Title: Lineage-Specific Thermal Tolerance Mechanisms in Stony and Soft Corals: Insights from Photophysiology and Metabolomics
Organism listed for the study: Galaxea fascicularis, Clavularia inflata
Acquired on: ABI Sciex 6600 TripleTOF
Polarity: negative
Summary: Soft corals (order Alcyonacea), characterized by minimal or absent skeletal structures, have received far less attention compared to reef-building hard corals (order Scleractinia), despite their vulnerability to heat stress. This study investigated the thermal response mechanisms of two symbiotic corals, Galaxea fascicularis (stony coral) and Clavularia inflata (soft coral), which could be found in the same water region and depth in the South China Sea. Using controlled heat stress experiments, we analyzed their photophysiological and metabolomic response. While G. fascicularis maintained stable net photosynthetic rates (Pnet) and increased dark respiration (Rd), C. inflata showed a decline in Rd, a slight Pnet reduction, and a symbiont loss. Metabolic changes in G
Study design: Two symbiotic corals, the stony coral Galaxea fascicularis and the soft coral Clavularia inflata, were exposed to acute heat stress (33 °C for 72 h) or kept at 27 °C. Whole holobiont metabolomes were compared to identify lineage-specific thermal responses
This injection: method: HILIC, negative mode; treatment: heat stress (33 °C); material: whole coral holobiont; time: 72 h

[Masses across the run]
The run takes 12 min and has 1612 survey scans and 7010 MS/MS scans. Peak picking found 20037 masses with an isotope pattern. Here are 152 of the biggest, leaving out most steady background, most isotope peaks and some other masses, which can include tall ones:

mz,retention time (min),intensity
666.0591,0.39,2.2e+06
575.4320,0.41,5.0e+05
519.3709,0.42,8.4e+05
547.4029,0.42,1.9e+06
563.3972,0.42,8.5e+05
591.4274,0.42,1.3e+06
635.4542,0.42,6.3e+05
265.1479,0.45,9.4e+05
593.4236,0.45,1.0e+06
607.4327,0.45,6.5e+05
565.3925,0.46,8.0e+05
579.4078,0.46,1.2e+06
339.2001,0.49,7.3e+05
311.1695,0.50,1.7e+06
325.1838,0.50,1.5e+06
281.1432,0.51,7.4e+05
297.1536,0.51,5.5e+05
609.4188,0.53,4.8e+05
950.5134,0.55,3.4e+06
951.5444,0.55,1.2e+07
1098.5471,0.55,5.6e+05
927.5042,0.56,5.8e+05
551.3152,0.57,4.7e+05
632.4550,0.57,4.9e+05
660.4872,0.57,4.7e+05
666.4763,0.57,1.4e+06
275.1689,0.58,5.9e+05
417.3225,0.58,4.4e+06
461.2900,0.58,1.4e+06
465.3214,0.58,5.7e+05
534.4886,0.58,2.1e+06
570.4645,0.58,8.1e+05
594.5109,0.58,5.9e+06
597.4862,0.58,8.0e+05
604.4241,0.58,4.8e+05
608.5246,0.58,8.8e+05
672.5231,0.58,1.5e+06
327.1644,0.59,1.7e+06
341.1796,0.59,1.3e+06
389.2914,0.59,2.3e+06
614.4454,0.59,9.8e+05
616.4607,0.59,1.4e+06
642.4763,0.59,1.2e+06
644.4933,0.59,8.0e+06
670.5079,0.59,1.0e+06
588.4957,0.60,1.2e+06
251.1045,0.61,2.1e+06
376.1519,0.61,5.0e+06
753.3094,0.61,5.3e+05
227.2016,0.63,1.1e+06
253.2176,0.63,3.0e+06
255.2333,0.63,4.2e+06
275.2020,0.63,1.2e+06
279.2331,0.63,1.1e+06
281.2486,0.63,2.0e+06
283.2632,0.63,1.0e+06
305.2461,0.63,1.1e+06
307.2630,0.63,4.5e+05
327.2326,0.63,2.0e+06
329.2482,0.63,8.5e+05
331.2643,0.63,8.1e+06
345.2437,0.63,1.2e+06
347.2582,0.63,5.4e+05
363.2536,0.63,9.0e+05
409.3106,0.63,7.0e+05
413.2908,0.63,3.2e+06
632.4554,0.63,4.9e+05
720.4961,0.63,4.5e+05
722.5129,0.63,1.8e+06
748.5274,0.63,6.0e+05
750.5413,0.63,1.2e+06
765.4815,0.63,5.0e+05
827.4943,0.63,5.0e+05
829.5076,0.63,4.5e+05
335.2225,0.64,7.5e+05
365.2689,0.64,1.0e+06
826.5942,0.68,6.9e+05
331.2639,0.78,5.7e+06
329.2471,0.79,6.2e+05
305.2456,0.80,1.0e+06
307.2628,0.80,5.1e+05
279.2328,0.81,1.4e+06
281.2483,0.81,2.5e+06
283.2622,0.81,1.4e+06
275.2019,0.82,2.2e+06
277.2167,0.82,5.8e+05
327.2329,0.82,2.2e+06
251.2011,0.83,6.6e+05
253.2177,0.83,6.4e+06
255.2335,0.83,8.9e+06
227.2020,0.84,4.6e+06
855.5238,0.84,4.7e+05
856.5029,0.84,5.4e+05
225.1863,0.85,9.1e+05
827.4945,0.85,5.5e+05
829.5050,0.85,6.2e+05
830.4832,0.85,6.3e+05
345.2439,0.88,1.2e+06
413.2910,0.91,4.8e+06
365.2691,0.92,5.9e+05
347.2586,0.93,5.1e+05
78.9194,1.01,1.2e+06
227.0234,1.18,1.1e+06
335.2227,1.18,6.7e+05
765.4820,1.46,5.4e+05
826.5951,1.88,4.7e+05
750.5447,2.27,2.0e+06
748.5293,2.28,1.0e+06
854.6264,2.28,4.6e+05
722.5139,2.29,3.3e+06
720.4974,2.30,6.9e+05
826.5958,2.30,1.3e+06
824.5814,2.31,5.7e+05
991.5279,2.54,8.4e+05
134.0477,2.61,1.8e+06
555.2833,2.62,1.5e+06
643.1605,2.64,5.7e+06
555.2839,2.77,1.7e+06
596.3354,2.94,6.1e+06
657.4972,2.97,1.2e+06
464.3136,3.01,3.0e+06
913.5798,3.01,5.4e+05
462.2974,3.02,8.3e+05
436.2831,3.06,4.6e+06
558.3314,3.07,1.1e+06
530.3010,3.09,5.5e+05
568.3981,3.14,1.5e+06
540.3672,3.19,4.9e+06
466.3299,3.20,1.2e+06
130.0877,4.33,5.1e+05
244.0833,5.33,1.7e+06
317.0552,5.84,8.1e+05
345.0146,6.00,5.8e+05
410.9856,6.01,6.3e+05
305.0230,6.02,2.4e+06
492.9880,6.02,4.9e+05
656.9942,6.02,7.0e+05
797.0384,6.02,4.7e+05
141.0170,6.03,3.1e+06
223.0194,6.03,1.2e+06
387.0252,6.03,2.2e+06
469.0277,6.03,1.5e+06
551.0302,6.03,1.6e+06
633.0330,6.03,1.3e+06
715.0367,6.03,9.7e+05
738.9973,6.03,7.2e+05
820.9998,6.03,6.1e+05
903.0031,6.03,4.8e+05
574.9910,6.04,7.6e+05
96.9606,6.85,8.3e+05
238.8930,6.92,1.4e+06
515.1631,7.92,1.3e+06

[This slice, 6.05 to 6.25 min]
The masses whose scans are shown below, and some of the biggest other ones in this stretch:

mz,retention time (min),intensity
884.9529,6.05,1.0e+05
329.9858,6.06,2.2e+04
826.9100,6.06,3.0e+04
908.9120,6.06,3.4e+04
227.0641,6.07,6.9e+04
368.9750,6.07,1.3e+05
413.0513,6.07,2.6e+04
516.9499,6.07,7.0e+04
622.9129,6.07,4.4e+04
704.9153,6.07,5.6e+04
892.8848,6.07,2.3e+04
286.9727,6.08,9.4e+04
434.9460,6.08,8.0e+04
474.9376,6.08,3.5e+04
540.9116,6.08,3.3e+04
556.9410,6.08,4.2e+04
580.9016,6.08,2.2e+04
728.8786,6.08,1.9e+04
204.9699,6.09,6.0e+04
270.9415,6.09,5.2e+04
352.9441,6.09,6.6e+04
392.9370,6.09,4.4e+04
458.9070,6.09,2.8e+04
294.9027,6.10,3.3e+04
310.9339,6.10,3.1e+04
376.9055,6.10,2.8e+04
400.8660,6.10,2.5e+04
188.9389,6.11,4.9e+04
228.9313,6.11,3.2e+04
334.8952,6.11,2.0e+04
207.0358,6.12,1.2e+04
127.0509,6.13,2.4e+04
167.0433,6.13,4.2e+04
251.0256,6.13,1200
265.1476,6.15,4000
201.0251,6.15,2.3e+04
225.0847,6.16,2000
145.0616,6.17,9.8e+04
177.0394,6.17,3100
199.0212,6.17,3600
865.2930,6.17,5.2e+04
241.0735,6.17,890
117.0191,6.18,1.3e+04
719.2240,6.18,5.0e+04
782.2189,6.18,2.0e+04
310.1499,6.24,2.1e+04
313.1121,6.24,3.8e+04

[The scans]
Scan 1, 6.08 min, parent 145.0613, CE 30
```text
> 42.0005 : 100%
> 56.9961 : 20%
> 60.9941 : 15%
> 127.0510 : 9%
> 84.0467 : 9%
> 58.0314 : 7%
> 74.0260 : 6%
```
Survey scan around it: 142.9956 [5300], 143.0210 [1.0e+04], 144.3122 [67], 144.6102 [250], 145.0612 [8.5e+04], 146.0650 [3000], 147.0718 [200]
Ion formula probably C5H9N2O3-. Another ion of the same compound would help confirm this. Some main peaks are unassigned, so the spectrum may be mixed.

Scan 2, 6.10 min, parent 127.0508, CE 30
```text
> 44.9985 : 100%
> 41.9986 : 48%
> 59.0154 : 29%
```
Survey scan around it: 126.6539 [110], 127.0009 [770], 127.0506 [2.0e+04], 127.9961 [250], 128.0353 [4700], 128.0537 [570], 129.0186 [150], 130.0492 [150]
C5H7N2O2-; most likely C5H8N2O2 as [M-H]-. No structure assigned. Estimated probability 0.73.
Annotated peaks:
41.9986 = CNO-
44.9985 = CHO2-

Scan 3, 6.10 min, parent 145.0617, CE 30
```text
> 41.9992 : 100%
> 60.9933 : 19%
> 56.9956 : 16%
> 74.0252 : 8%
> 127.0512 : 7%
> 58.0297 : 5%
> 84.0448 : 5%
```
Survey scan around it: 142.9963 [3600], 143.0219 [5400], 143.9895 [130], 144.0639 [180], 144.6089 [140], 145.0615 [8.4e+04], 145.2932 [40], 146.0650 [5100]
Level 3: C5H10N2O3 | [M-H]- | Glutamine or isomer | O=C(N)CCC(N)C(=O)O.
Annotated peaks:
41.9992 = CNO-
58.0297 = C2H4NO-
74.0252 = C2H4NO2-
84.0448 = C4H6NO-
127.0512 = C5H7N2O2-

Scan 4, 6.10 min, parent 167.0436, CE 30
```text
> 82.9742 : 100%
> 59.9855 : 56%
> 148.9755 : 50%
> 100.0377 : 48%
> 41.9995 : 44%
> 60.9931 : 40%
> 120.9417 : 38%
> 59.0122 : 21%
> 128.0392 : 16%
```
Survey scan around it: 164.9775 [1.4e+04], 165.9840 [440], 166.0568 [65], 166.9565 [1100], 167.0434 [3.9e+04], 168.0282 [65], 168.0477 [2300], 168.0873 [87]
Comes out with scan 3, and the two masses fit one molecule, C5H10N2O3, as [M-H]- there and [M+Na-2H]- here. [M+Na-2H]- of C5H10N2O3, probably Glutamine, NC(=O)CCC(N)C(=O)O. Another ion of the same compound would help confirm this. Estimated probability 0.73.
Annotated peaks:
41.9995 = CNO- cyanate
60.9931 = CHO3-
82.9742 = CNaO3-
100.0377 = C2H7NNaO2-

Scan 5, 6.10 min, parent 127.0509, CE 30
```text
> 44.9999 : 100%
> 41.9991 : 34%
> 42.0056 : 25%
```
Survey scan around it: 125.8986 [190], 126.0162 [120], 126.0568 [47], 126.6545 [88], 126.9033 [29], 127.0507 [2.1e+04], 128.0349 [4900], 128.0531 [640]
The ion is C5H7N2O2-. A better scan would help confirm this. Some main peaks are unassigned, so the spectrum may be mixed.

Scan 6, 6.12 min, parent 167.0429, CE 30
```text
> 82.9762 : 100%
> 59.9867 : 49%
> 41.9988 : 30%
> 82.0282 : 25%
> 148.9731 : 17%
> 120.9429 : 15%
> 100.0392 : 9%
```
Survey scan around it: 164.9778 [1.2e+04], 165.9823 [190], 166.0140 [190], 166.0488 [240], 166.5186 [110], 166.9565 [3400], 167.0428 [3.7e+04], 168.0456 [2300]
Comes out with scan 3, and together they fit one molecule, C5H10N2O3, as [M-H]- there and [M+Na-2H]- here. [M+Na-2H]- of C5H10N2O3, probably Glutamine, NC(=O)CCC(N)C(=O)O. Another ion of the same compound would help confirm this. Estimated probability 0.72.
Annotated peaks:
41.9988 = CNO- cyanate
82.0282 = C2H5NNaO-
82.9762 = CNaO3-
100.0392 = C4H6NO2-

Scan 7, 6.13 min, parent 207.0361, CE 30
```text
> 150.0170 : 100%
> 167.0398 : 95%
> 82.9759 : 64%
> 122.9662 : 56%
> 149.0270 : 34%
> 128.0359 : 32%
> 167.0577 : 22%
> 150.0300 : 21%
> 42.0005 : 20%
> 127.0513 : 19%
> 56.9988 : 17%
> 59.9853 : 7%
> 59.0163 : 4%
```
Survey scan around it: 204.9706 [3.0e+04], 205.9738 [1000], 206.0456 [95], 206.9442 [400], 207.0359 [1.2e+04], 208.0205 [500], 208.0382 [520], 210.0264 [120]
No annotation.

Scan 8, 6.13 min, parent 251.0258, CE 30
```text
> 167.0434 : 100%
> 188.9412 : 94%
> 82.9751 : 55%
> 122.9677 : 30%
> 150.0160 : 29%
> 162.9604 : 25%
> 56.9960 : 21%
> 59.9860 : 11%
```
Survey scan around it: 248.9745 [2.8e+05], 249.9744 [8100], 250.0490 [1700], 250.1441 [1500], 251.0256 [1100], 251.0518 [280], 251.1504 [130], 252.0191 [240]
Likely inorganic or metal-containing ion. Estimated probability 0.80.

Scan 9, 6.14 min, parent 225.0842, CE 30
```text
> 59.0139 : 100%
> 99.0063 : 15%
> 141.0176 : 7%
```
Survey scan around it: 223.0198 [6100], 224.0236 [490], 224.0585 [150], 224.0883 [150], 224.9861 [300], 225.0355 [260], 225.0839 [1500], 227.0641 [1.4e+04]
Ion formula probably C8H14N2NaO4-. Another ion of the same compound would help confirm this. Estimated probability 0.70.
Annotated peaks:
59.0139 = C2H3O2-
99.0063 = C2H4NaO3-
141.0176 = C4H6NaO4-

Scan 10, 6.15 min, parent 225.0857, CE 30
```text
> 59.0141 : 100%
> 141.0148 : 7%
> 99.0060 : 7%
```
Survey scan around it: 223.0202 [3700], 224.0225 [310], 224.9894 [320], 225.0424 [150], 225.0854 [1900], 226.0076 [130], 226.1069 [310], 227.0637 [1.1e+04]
Ion formula probably C8H14N2NaO4-. Another ion of the same compound would help confirm this. Estimated probability 0.89.
Annotated peaks:
59.0141 = C2H3O2-
99.0060 = C2H4NaO3-

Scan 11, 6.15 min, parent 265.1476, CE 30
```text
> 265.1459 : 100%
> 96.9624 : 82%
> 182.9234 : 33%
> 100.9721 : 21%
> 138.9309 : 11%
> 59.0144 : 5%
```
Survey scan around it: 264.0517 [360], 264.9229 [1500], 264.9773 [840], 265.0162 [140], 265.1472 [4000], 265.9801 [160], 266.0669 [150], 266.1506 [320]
The ion is C12H25O4S-. A better scan would help confirm this. Some main peaks are unassigned, so the spectrum may be mixed.

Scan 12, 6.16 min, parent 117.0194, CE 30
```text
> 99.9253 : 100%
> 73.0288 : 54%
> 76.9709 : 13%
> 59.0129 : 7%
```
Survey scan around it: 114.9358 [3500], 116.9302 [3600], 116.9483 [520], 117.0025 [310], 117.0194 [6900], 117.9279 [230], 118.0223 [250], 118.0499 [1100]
[M-H]- of C4H6O4, probably Succinic acid, O=C(O)CCC(=O)O. Some main peaks are unassigned, so the spectrum may be mixed.

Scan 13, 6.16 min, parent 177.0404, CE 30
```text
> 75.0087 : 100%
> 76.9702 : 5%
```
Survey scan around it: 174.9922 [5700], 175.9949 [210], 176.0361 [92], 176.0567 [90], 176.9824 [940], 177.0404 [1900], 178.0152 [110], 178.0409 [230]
Elutes with scan 12, and the two masses fit one molecule, C4H6O4, as [M-H]- there and [M+CH3COO]- here. [M+CH3COO]- of C4H6O4; best candidate, uncertain: Succinic acid, O=C(O)CCC(=O)O. Another ion of the same compound would help confirm this. Estimated probability 0.65.
Annotated peaks:
75.0087 = C2H3O3-

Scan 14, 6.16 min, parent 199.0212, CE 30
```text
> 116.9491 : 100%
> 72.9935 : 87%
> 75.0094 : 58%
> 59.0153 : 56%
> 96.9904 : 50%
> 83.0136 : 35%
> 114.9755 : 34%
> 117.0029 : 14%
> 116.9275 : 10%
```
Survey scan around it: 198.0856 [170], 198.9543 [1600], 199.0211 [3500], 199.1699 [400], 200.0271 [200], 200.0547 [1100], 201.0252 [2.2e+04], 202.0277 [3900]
Elutes with scan 12, and the two masses fit one molecule, C4H6O4, as [M-H]- there and [M-H+CH3COONa]- here. From this scan alone: Low-mass fragments fit 83.0136 C4H3O2-, 75.0094 C2H3O3-, 72.9935 C2HO3-.

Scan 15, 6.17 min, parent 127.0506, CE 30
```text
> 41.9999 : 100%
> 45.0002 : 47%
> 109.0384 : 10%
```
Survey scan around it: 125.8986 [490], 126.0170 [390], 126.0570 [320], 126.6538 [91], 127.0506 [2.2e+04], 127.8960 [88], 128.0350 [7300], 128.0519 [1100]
The ion is C5H7N2O2-. A better scan would help confirm this.

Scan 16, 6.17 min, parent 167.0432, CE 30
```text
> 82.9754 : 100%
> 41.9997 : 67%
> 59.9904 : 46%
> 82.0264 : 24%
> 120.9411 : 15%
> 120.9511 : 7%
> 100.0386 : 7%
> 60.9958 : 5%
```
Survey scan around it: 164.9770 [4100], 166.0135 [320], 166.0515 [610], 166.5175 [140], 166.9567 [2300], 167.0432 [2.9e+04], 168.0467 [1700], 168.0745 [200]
Elutes with scan 3, and together they fit one molecule, C5H10N2O3, as [M-H]- there and [M+Na-2H]- here. The ion is then C5H8N2NaO3-.

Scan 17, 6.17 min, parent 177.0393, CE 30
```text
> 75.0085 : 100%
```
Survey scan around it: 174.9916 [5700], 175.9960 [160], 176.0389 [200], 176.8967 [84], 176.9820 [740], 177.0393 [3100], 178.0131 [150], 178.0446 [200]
Comes out with scan 12, and together they fit one molecule, C4H6O4, as [M-H]- there and [M+CH3COO]- here. So this ion is probably C6H9O6-.
Annotated peaks:
75.0085 = C2H3O3-
Structure candidates for C6H10O6 [M-H]-, most likely first:
0.42 Glucono-1,5-lactone, O=C1OC(CO)C(O)C(O)C1O
0.58 not listed

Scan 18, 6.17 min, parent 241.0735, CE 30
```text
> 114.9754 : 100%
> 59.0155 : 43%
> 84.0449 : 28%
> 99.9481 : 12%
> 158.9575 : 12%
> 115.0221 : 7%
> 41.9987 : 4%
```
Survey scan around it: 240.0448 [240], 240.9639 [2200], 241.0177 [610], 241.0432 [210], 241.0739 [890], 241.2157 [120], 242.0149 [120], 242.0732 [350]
Ion formula probably C8H15O8-. The selected precursor is its M+2 isotope peak. The spectrum may be mixed.

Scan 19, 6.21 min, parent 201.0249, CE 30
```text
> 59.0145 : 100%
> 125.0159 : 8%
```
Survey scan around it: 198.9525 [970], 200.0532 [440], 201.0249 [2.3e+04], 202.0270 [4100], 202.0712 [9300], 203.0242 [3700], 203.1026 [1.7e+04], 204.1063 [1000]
Low-mass fragments fit 59.0145 C2H3O2-.

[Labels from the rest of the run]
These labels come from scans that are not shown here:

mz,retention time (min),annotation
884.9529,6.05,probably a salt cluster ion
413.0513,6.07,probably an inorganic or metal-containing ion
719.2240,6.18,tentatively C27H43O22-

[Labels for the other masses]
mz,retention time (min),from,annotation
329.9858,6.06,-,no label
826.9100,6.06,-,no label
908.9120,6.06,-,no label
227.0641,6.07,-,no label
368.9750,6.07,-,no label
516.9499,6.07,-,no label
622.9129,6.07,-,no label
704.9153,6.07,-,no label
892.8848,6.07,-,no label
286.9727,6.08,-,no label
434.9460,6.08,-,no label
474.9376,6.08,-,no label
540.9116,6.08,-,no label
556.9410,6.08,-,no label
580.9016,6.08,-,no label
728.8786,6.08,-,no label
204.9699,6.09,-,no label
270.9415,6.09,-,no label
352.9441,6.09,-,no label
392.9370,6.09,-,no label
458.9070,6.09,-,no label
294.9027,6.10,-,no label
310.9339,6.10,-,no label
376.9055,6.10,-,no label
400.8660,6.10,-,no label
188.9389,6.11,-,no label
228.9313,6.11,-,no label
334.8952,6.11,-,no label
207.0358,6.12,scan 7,no label
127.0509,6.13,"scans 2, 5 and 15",probably C5H8N2O2 [M-H]-
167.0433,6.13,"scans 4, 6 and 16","likely Glutamine, C5H10N2O3 [M+Na-2H]-"
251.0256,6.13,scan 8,probably an inorganic or metal-containing ion
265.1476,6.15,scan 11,probably C12H25O4S- (the spectrum may be mixed)
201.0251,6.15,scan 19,no label
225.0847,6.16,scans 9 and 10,tentatively C8H14N2NaO4-
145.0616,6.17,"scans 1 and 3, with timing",probably [M-H]- of the molecule that gives 167.0433 (likely Glutamine)
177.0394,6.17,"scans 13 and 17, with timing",probably [M+CH3COO]- of the molecule that gives 117.0191 (likely Succinic acid)
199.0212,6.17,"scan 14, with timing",probably [M-H+CH3COONa]- of the molecule that gives 117.0191 (likely Succinic acid)
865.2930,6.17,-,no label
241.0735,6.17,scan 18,perhaps an isotope peak of C8H15O8-
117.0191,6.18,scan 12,"likely Succinic acid, C4H6O4 [M-H]- (the spectrum may be mixed)"
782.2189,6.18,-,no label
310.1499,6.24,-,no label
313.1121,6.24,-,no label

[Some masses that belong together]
- At 6.13 min, 2 masses probably come from one molecule, likely Glutamine (C5H10N2O3): 167.0433 [M+Na-2H]- and 145.0616 [M-H]-.
- At 6.18 min, 3 masses probably come from one molecule, likely Succinic acid (C4H6O4): 117.0191 [M-H]-, 177.0394 [M+CH3COO]- and 199.0212 [M-H+CH3COONa]-.